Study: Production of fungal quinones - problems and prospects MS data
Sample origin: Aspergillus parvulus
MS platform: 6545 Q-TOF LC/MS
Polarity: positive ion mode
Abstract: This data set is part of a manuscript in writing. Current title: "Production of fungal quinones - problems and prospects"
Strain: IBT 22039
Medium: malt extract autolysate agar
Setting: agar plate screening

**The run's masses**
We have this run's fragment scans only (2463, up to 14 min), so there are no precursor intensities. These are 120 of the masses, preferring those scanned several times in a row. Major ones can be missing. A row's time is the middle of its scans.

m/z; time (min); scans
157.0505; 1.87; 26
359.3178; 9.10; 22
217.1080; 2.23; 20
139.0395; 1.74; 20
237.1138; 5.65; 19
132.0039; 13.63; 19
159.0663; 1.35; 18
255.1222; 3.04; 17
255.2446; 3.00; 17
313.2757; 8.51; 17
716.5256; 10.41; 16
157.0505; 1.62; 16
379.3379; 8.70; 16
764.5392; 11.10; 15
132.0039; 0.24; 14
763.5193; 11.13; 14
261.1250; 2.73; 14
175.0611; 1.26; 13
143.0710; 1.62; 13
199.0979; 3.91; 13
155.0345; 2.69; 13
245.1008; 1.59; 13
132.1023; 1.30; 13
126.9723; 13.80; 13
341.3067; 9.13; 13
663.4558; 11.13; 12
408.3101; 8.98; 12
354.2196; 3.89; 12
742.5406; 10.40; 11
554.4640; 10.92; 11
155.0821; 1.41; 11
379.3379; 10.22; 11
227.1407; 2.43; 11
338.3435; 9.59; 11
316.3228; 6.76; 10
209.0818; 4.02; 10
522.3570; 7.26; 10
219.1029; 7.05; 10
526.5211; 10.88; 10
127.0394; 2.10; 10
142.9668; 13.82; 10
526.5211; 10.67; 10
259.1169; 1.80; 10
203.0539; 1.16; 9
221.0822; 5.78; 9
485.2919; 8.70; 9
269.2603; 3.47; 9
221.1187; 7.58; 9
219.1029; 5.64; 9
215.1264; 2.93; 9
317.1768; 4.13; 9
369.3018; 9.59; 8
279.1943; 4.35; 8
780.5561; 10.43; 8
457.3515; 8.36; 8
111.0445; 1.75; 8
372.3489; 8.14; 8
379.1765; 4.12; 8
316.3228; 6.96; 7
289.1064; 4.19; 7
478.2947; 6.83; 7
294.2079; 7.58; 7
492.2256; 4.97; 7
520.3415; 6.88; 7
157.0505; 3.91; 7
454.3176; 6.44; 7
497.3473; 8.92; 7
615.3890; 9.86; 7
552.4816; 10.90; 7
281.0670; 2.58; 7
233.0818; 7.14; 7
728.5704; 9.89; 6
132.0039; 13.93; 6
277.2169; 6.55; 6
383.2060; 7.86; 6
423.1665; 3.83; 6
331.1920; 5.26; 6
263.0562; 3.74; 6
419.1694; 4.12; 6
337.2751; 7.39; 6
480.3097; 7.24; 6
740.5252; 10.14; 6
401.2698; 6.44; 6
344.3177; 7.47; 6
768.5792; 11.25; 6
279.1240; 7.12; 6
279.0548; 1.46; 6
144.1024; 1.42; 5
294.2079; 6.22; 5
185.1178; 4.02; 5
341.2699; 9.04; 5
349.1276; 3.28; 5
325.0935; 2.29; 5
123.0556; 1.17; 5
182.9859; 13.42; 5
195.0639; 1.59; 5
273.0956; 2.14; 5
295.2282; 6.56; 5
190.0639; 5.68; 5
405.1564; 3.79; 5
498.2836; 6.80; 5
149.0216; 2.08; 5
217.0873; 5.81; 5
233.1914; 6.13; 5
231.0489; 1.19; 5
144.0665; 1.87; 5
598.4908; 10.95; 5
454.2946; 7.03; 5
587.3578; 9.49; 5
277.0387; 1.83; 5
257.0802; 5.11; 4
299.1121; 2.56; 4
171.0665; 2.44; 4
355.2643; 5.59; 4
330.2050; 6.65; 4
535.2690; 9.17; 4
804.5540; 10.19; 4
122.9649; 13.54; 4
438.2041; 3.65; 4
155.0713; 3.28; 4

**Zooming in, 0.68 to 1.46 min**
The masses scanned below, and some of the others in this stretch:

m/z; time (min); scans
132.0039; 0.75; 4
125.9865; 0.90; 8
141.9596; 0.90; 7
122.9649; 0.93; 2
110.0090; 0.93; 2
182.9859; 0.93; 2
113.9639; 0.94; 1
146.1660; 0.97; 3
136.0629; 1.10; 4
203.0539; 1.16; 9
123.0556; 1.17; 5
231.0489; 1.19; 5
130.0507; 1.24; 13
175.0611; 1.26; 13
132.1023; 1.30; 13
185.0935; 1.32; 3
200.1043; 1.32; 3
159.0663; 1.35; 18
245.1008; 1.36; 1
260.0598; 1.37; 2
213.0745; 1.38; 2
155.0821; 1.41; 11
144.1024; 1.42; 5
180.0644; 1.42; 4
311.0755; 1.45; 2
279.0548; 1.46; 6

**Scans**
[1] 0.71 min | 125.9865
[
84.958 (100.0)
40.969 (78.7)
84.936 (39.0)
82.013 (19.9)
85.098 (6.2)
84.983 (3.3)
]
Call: Likely inorganic or metal-containing ion. A better scan would help confirm this.

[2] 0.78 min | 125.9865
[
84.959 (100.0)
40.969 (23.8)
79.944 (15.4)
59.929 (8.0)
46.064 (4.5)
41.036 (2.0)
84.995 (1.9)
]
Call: Likely inorganic or metal-containing ion. A better scan would help confirm this.

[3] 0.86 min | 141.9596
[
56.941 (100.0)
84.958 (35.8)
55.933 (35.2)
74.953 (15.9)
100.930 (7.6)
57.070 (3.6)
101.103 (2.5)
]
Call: Likely inorganic or metal-containing ion.

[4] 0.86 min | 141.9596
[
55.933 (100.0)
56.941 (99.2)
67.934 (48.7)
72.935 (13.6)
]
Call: Likely inorganic or metal-containing ion.

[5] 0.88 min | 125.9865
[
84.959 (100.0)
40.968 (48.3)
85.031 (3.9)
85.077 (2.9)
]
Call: Likely inorganic or metal-containing ion.

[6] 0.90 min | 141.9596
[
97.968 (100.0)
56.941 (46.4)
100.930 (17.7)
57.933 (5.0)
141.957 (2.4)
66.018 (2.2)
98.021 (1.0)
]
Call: Likely inorganic or metal-containing ion.

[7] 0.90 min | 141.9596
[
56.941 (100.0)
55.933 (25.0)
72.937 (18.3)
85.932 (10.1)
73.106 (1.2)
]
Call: Likely inorganic or metal-containing ion.

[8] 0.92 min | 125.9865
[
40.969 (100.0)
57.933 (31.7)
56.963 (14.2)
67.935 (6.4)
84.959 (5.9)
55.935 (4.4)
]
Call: Likely inorganic or metal-containing ion.

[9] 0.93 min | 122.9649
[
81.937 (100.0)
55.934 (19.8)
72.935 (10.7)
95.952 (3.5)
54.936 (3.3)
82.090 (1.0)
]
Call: Likely inorganic or metal-containing ion.

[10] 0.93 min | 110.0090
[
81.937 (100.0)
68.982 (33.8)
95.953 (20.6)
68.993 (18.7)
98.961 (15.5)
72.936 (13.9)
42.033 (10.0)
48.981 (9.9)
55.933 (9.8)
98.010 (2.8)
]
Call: Likely inorganic or metal-containing ion.

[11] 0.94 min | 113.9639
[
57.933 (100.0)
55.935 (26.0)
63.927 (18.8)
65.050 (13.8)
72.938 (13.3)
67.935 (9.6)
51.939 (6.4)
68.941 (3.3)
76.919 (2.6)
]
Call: Likely inorganic or metal-containing ion.

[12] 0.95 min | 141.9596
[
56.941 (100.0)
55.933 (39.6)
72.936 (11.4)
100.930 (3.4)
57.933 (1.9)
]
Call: Likely inorganic or metal-containing ion.

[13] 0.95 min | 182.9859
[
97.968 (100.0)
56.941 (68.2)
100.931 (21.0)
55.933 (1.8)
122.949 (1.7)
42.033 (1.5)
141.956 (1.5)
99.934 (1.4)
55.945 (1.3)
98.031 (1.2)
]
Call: Reads as iron adduct ion (FeC5H7N2O2+).

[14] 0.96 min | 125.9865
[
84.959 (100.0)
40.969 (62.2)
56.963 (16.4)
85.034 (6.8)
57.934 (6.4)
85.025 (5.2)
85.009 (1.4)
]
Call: Likely inorganic or metal-containing ion.

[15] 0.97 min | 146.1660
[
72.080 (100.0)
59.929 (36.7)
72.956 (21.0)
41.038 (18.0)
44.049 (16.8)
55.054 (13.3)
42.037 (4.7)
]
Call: [M+H]+ of C7H19N3; best candidate, uncertain: spermidine, NCCCCNCCCN. Class: Organonitrogen compounds.
Peak assignments: 41.038 C3H5+; 44.049 C2H6N+; 55.054 C4H7+; 72.080 C4H10N+ loss of C3H10N2
Structure candidates for C7H19N3 [M+H]+, most likely first: 0.61 spermidine, NCCCCNCCCN; 0.03 N'-[2-(methylamino)ethyl]butane-1,4-diamine, CNCCNCCCCN (in silico); 0.36 other

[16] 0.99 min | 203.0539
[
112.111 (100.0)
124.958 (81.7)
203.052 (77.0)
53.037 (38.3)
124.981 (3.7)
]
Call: Ion formula probably C6H12NaO6+. A better scan would help confirm this. Some main peaks are unassigned, so the spectrum may be mixed.

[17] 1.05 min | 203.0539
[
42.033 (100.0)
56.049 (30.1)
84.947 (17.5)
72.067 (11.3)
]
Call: Ion formula probably C6H12NaO6+. A better scan would help confirm this. Some main peaks are unassigned, so the spectrum may be mixed.

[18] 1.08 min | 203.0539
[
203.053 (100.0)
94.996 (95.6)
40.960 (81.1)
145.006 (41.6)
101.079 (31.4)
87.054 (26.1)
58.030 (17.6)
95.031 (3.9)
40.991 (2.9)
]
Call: Ion formula probably C6H12NaO6+. A better scan would help confirm this. Some main peaks are unassigned, so the spectrum may be mixed.

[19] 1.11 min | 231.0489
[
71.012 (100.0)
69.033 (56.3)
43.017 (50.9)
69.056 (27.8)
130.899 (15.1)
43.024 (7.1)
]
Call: Ranked ion formulas (unconfirmed): C13H11O2S+, score 0.66; C7H12NaO7+, score 0.20. If C13H11O2S+: fragments: 71.012 C3H3O2+, 69.033 C4H5O+, 43.017 C2H3O+.

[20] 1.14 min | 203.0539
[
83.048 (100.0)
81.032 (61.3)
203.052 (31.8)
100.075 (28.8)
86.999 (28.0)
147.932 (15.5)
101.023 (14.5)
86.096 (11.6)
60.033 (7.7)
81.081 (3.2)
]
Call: By mass alone: 101.023 C4H5O3+.

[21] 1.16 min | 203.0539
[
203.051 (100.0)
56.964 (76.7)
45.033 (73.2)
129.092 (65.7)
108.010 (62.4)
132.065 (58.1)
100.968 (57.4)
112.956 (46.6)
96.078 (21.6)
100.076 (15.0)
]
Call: Ion formula probably C6H12NaO6+. A better scan would help confirm this. Some main peaks are unassigned, so the spectrum may be mixed.

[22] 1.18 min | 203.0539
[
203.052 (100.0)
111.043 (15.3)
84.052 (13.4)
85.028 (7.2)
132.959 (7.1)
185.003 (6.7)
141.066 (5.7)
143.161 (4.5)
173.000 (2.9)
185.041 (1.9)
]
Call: Ion formula probably C6H12NaO6+.

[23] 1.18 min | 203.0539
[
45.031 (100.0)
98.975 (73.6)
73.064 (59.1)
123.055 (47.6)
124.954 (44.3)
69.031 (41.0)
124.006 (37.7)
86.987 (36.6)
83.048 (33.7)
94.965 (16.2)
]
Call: Ion formula probably C6H12NaO6+. A better scan would help confirm this. Some main peaks are unassigned, so the spectrum may be mixed.

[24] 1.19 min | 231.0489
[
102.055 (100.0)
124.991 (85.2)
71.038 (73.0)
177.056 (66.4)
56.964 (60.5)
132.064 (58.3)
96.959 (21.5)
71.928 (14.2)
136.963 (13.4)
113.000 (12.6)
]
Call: Unknown.

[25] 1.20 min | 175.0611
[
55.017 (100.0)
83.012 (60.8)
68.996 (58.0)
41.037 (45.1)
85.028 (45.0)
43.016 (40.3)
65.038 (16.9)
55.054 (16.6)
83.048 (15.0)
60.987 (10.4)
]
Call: [M+H]+ of C7H10O5; a weak lead is shikimic acid, O=C(O)C1=CC(O)C(O)C(O)C1 or something close to it.
Peak assignments: 55.017 C3H3O+; 55.054 C4H7+; 65.038 C5H5+; 68.996 C3HO2+; 83.012 C4H3O2+ loss of C3H8O3; 83.048 C5H7O+ loss of C2H4O4; 85.028 C4H5O2+ loss of C3H6O3
Structure candidates for C7H10O5 [M+H]+, most likely first: 0.45 shikimic acid, O=C(O)C1=CC(O)C(O)C(O)C1; 0.04 3,4-dihydroxy-2-(1-hydroxypropan-2-yl)-2H-furan-5-one, CC(CO)C1OC(=O)C(O)=C1O; 0.51 other

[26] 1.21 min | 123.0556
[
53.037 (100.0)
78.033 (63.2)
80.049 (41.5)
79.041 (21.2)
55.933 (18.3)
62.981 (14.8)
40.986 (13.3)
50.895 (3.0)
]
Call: [M+H]+ of C6H6N2O, probably Nicotinamide, NC(=O)c1cccnc1. Class: Pyridines and derivatives.
Peak assignments: 53.037 C4H5+ loss of C2H2N2O; 78.033 C5H4N+ loss of CH3NO; 79.041 C5H5N+•; 80.049 C5H6N+ loss of HNCO
Structure candidates for C6H6N2O [M+H]+, most likely first: 0.88 Nicotinamide, NC(=O)c1cccnc1; 0.12 other

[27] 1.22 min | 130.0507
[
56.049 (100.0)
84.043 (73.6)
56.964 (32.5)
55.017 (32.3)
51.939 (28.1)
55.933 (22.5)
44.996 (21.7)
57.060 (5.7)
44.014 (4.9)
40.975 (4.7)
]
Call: [M+H]+ of C5H7NO3; best candidate, uncertain: Pyroglutamic acid, O=C1CCC(C(=O)O)N1.
Peak assignments: 55.017 C3H3O+ loss of C2H5NO2; 56.049 C3H6N+ loss of C2H2O3; 84.043 C4H6NO+ loss of CH2O2
Structure candidates for C5H7NO3 [M+H]+, most likely first: 0.52 Pyroglutamic acid, O=C1CCC(C(=O)O)N1; 0.05 4-Oxoproline, O=C1CNC(C(=O)O)C1; 0.43 other

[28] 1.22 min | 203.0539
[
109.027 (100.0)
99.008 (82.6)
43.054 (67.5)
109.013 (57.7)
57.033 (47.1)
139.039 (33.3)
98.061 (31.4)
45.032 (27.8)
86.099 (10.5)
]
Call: Ion formula probably C6H12NaO6+. A better scan would help confirm this.
Peak assignments: 43.054 C3H7+; 57.033 C3H5O+; 99.008 C4H3O3+; 109.013 C2H5O5+ loss of C4H7NaO; 109.027 C6H5O2+

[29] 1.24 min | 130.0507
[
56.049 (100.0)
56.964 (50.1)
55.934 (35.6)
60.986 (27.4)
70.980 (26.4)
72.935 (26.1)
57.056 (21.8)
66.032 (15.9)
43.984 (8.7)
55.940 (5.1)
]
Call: The ion is C5H8NO3+. Some main peaks are unassigned, so the spectrum may be mixed.

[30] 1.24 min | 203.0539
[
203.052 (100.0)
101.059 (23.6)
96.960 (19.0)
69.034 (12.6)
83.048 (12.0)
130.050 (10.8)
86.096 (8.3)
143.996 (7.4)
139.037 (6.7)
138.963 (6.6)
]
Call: By mass alone: 69.034 C4H5O+.

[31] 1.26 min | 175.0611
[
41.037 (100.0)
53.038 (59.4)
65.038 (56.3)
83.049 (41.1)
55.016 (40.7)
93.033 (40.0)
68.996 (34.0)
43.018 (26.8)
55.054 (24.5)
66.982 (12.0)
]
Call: [M+H]+ of C7H10O5; a weak lead is shikimic acid, O=C(O)C1=CC(O)C(O)C(O)C1 or something close to it.
Peak assignments: 41.037 C3H5+; 43.018 C2H3O+; 53.038 C4H5+; 55.054 C4H7+; 65.038 C5H5+; 68.996 C3HO2+; 83.049 C5H7O+ loss of C2H4O4; 93.033 C6H5O+
Structure candidates for C7H10O5 [M+H]+, most likely first: 0.46 shikimic acid, O=C(O)C1=CC(O)C(O)C(O)C1; 0.04 3,4-dihydroxy-2-(1-hydroxypropan-2-yl)-2H-furan-5-one, CC(CO)C1OC(=O)C(O)=C1O; 0.50 other

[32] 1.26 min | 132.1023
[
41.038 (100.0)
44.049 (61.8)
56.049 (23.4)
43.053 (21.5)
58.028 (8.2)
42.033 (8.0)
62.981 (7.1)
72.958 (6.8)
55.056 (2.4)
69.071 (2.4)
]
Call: [M+H]+ of C6H13NO2; a weak lead is Leucine, CC(C)CC(N)C(=O)O or something close to it. Class: Carboxylic acids and derivatives.
Peak assignments: 41.038 C3H5+ loss of C3H9NO2; 42.033 C2H4N+ loss of C4H10O2; 44.049 C2H6N+ loss of C4H8O2; 56.049 C3H6N+ loss of C3H8O2; 58.028 C2H4NO+ loss of C4H10O

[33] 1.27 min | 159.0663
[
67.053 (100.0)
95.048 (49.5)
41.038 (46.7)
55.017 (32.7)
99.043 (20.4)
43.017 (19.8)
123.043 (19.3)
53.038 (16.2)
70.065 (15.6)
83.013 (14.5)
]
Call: Neutral losses: 2 H2O to 123.043, C2H4O2 to 99.043, CH2O2 + H2O to 95.048. By mass alone: 83.013 C4H3O2+, 67.053 C5H7+, 53.038 C4H5+, 43.017 C2H3O+, 41.038 C3H5+.

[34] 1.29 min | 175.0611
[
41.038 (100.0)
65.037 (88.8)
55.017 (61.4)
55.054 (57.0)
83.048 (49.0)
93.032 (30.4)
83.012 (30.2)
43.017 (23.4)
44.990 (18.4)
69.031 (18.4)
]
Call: [M+H]+ of C7H10O5; a weak lead is shikimic acid, O=C(O)C1=CC(O)C(O)C(O)C1 or something close to it.
Peak assignments: 41.038 C3H5+; 43.017 C2H3O+; 55.017 C3H3O+; 55.054 C4H7+; 65.037 C5H5+; 83.012 C4H3O2+ loss of C3H8O3; 83.048 C5H7O+ loss of C2H4O4; 93.032 C6H5O+
Structure candidates for C7H10O5 [M+H]+, most likely first: 0.46 shikimic acid, O=C(O)C1=CC(O)C(O)C(O)C1; 0.04 3,4-dihydroxy-2-(1-hydroxypropan-2-yl)-2H-furan-5-one, CC(CO)C1OC(=O)C(O)=C1O; 0.50 other

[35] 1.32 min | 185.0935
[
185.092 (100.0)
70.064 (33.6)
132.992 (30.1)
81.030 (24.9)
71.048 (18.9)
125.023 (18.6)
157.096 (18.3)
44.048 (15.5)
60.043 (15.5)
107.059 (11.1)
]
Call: Ion formula probably C8H13N2O3+.
Peak assignments: 44.048 C2H6N+; 70.064 C4H8N+; 71.048 C4H7O+; 107.059 C6H7N2+ loss of C2H6O3; 125.023 C6H5O3+ loss of C2H8N2; 157.096 C7H13N2O2+ loss of CO; 185.092 C8H13N2O3+ (precursor)
Structure candidates for C8H12N2O3 [M+H]+, most likely first: 0.13 7-(hydroxymethyl)-5,8-diazaspiro[3.5]nonane-6,9-dione, O=C1NC2(CCC2)C(=O)NC1CO; 0.08 O=C1NC(CO)C(=O)N2CCCC12; 0.79 other

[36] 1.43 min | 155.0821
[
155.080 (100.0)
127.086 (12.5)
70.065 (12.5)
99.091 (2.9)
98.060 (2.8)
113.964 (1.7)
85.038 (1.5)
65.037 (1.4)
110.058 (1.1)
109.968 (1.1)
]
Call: Likely Cyclo-prolylglycine, O=C1NCC(=O)N2CCCC12 or a close isomer (C7H10N2O2, [M+H]+). Class: Carboxylic acids and derivatives.
Peak assignments: 70.065 C4H8N+ loss of C3H3NO2; 98.060 C5H8NO+ loss of C2H3NO; 99.091 C5H11N2+ loss of C2O2; 127.086 C6H11N2O+ loss of CO; 155.080 C7H11N2O2+ (precursor)

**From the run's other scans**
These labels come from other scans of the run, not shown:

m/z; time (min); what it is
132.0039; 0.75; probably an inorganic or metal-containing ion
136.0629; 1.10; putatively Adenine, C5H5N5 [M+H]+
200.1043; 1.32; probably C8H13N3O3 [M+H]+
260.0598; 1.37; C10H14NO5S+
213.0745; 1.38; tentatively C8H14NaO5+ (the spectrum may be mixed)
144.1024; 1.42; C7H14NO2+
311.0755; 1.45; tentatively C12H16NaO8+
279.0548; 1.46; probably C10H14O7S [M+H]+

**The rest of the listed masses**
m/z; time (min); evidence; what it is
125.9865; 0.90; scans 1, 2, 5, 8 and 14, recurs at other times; probably an inorganic or metal-containing ion (perhaps background, or a peak's tail)
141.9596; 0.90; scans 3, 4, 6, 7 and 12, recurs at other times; probably an inorganic or metal-containing ion (perhaps background, or a peak's tail)
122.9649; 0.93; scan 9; probably an inorganic or metal-containing ion
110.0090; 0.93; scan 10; probably an inorganic or metal-containing ion
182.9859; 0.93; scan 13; probably an iron adduct ion
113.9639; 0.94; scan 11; probably an inorganic or metal-containing ion
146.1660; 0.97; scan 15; tentatively spermidine, C7H19N3 [M+H]+
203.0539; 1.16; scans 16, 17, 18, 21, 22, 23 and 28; tentatively C6H12NaO6+ (the spectrum may be mixed)
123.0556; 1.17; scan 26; likely Nicotinamide, C6H6N2O [M+H]+
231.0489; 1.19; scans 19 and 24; no label
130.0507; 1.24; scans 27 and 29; tentatively Pyroglutamic acid, C5H7NO3 [M+H]+
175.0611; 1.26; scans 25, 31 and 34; tentatively shikimic acid or an isomer, C7H10O5 [M+H]+
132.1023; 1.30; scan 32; tentatively Leucine or an isomer, C6H13NO2 [M+H]+
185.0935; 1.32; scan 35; tentatively C8H13N2O3+
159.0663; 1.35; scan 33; no label
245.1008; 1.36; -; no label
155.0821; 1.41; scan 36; likely Cyclo-prolylglycine or an isomer, C7H10N2O2 [M+H]+
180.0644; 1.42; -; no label